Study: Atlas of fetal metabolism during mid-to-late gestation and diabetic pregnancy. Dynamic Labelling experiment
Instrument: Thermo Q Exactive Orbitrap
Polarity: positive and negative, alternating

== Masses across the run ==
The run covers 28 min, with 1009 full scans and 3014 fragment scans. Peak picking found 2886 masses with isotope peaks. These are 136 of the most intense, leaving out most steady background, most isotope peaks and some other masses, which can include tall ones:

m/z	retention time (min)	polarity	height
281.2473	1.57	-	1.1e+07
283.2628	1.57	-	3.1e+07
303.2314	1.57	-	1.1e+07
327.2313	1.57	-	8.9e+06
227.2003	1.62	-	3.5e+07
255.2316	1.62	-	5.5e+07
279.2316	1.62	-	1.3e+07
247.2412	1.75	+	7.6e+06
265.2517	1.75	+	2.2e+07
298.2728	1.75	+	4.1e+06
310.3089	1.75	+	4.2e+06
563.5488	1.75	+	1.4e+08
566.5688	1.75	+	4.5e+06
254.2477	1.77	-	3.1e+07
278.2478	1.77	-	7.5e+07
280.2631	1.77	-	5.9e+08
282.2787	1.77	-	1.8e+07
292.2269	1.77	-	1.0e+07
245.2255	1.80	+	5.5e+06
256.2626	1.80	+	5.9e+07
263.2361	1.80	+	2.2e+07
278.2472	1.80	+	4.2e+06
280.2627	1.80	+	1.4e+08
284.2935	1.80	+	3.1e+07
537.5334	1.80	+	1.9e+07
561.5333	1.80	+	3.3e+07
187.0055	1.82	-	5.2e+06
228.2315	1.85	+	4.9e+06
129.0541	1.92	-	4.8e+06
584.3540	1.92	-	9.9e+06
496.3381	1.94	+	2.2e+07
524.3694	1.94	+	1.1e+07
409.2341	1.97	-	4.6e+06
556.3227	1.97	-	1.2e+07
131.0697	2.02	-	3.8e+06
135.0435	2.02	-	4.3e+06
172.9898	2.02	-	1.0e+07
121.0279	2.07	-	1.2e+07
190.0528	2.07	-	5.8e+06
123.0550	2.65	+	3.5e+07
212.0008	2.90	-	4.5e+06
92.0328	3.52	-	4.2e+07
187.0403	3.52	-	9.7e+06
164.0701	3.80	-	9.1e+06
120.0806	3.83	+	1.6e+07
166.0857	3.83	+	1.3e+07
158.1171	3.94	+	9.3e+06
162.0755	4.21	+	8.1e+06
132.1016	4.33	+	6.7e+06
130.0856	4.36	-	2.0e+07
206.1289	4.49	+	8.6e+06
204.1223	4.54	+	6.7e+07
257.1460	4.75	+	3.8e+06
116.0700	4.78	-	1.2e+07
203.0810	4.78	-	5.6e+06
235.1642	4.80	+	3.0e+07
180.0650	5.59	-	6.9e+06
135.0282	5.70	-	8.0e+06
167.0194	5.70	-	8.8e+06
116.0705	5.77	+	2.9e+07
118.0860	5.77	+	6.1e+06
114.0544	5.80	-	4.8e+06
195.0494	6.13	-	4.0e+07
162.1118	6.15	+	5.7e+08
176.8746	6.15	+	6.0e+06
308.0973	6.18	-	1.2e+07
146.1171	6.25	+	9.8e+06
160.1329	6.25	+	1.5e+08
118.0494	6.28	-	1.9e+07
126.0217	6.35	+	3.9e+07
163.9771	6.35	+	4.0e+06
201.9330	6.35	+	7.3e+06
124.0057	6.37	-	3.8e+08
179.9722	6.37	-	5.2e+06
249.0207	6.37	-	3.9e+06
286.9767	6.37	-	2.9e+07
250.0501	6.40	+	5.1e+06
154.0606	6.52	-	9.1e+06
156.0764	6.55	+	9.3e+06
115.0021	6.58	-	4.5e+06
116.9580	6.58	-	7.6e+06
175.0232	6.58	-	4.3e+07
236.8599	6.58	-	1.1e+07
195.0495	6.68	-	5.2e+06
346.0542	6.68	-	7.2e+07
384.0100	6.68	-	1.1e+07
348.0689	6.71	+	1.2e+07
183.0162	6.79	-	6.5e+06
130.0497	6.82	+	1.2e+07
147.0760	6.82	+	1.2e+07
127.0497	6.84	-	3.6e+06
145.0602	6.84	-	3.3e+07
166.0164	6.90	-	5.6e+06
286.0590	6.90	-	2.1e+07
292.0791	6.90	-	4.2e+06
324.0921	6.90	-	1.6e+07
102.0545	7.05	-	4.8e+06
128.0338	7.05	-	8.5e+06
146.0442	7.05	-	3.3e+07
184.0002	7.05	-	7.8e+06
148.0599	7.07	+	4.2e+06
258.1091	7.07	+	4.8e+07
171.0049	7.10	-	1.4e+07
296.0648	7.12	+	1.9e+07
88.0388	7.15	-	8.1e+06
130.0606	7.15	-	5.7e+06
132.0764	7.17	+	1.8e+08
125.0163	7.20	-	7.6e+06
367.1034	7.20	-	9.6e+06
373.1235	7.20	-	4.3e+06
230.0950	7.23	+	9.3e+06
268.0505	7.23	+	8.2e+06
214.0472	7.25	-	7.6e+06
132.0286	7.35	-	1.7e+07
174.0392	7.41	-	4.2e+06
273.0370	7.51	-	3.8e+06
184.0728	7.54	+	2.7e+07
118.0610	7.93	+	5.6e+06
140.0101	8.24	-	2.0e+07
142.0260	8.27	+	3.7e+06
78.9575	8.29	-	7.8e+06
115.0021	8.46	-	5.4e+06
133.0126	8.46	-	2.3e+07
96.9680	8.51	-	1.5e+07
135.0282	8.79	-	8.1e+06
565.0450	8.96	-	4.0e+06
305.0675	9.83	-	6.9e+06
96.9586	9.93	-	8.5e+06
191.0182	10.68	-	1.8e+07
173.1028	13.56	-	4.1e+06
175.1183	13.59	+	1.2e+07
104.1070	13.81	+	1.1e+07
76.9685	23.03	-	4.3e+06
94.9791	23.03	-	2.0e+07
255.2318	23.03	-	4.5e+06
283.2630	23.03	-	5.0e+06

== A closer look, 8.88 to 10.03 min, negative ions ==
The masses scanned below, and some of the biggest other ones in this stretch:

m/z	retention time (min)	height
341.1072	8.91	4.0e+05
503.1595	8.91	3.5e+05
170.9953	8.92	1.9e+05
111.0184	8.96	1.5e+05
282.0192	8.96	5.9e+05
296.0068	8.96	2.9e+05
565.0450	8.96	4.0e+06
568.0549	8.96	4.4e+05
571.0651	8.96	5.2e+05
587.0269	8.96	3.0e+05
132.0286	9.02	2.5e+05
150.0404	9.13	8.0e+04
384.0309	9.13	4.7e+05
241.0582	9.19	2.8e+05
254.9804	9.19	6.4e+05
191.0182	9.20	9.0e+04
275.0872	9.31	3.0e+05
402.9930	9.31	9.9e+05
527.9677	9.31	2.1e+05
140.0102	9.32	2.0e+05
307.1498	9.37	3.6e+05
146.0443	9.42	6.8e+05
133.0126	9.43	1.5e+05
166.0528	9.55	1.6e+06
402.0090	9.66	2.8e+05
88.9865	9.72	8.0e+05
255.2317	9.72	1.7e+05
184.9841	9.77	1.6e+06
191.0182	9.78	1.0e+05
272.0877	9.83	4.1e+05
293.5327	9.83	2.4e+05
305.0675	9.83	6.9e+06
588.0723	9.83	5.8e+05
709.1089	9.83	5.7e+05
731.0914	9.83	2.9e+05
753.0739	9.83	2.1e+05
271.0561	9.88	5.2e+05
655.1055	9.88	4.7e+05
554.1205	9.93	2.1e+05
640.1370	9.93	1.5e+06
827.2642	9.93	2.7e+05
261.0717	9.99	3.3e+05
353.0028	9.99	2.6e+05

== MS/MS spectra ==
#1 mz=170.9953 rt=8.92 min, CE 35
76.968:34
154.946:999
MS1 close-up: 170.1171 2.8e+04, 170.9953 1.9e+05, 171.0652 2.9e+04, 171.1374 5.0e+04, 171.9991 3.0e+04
Likely inorganic or metal-containing ion.

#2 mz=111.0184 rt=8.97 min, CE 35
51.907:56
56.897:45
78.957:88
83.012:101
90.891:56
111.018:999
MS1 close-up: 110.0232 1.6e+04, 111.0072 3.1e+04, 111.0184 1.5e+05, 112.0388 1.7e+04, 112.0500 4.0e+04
Likely inorganic or metal-containing ion.

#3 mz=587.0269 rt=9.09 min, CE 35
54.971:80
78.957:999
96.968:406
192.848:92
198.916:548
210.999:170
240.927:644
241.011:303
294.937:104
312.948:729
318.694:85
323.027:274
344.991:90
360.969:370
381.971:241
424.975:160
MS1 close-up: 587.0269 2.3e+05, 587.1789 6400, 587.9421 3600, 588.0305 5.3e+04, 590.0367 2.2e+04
Likely inorganic or metal-containing ion.

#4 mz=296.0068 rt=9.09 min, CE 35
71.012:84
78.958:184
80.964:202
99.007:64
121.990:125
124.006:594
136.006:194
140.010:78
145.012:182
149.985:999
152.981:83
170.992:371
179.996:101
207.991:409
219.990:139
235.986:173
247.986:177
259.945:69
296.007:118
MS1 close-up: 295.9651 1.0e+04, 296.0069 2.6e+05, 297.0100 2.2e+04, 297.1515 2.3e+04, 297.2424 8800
Composition C8H10NO9S-; not identified further.

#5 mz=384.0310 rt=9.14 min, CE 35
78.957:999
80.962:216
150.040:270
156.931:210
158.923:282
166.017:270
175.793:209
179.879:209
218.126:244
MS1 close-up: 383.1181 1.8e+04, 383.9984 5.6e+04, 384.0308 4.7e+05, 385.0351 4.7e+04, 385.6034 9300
Likely inorganic or metal-containing ion.

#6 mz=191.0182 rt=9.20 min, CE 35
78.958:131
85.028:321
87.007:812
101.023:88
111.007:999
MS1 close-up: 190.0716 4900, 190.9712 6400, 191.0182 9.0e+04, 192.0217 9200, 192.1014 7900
Tentative composition C6H7O7-. This scan alone may not settle the call. Much of the strong signal is not assigned to this ion.

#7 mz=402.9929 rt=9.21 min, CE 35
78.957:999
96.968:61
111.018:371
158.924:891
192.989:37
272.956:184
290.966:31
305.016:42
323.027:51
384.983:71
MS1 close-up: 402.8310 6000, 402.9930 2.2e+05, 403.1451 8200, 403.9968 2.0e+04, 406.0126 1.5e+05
Likely Uridine 5'-diphosphate, O=c1ccn(C2OC(COP(=O)(O)OP(=O)(O)O)C(O)C2O)c(=O)[nH]1 (C9H14N2O12P2, [M-H]-). Much of the strong signal is not assigned to this ion.

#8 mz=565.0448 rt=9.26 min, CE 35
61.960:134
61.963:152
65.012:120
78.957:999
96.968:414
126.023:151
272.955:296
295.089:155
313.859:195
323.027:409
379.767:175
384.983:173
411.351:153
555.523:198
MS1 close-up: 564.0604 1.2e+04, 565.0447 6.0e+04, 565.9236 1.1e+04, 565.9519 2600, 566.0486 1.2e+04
Composition C15H23N2O17P2-; not identified further. Much of the strong signal is not assigned to this ion.

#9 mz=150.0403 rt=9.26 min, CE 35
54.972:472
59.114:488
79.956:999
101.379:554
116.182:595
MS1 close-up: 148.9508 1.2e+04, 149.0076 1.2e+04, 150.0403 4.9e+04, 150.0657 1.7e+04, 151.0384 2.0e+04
Tentative composition C4H8NO5-. Another ion of the same compound would help confirm this. Much of the strong signal is not assigned to this ion.

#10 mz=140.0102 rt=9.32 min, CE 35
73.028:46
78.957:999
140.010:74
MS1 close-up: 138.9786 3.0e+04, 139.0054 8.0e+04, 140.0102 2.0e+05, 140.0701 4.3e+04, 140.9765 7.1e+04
[M-H]- of C2H8NO4P; best candidate, uncertain: Ethanolamine phosphate, NCCOP(=O)(O)O. Much of the strong signal is not assigned to this ion.

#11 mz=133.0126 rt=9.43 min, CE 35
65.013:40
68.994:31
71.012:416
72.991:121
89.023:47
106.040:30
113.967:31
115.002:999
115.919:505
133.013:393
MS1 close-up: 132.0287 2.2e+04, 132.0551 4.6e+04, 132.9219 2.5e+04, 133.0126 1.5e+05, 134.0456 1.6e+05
Neutral losses: H2O to 115.002, C2H4O2 to 72.991.

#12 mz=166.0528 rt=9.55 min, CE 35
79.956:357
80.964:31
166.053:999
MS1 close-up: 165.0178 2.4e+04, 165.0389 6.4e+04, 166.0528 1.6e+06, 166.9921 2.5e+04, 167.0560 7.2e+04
Tentative composition C7H9N3P-. Possibly formed in the source.

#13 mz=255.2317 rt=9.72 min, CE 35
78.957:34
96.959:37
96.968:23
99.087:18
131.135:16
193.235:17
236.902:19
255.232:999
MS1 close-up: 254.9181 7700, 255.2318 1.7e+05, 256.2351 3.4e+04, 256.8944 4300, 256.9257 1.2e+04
Tentative composition C16H31O2-.

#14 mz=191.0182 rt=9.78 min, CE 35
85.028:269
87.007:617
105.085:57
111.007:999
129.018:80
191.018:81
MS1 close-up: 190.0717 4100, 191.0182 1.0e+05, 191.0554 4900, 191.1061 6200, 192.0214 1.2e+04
Composition C6H7O7-; not identified further. This scan alone may not settle the call. Much of the strong signal is not assigned to this ion.

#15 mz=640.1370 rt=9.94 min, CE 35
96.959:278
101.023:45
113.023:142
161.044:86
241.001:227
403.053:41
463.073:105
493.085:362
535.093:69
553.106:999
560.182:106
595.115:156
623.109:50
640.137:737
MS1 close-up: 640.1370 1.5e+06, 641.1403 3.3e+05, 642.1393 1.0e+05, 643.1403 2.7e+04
Tentative composition C20H34NO20S-.
Assigned peaks:
m/z 640.137 precursor
m/z 595.115 C19H31O19S-
m/z 560.182 C20H34NO17-
m/z 535.093 C20H23O17-
m/z 463.073 C17H19O15-
m/z 161.044 C10H9S-

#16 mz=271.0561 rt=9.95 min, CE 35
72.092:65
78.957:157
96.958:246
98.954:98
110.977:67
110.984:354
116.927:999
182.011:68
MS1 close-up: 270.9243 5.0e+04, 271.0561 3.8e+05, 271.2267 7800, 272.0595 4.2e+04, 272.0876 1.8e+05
Likely inorganic or metal-containing ion.

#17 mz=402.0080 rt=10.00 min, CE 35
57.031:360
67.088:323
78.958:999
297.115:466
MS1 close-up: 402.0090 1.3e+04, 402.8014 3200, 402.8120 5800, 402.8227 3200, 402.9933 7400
Composition C9H14N3O11P2-; not identified further. This scan alone may not settle the call. Much of the strong signal is not assigned to this ion.

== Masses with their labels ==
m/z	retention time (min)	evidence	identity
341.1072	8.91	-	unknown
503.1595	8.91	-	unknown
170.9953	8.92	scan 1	probably an inorganic or metal-containing ion
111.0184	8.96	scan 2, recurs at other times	probably an inorganic or metal-containing ion (perhaps background, or a peak's tail)
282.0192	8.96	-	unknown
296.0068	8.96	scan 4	probably C8H10NO9S-
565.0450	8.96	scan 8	probably C15H23N2O17P2- (the spectrum may be mixed)
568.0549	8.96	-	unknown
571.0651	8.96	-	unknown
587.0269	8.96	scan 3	probably an inorganic or metal-containing ion
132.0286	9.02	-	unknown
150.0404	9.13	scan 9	tentatively C4H8NO5- (the spectrum may be mixed)
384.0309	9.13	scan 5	probably an inorganic or metal-containing ion
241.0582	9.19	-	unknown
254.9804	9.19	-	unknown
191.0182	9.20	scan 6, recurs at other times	tentatively C6H7O7- (the spectrum may be mixed) (perhaps background, or a peak's tail)
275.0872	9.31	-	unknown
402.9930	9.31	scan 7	likely Uridine 5'-diphosphate, C9H14N2O12P2 [M-H]- (the spectrum may be mixed)
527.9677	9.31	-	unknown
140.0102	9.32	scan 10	tentatively Ethanolamine phosphate, C2H8NO4P [M-H]- (the spectrum may be mixed)
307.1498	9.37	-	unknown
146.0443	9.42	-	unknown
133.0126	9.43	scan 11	unknown
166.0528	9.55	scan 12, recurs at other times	tentatively C7H9N3P- (perhaps background, or a peak's tail)
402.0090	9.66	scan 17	probably C9H14N3O11P2- (the spectrum may be mixed)
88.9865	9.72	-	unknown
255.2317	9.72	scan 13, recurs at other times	tentatively C16H31O2- (perhaps background, or a peak's tail)
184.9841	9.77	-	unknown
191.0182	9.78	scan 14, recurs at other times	probably C6H7O7- (the spectrum may be mixed) (perhaps background, or a peak's tail)
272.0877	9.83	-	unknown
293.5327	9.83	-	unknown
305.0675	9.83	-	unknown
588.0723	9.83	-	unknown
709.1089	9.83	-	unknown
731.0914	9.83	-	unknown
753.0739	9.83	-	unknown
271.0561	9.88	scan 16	probably an inorganic or metal-containing ion
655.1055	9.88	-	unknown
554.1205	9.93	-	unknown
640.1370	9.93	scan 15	tentatively C20H34NO20S-
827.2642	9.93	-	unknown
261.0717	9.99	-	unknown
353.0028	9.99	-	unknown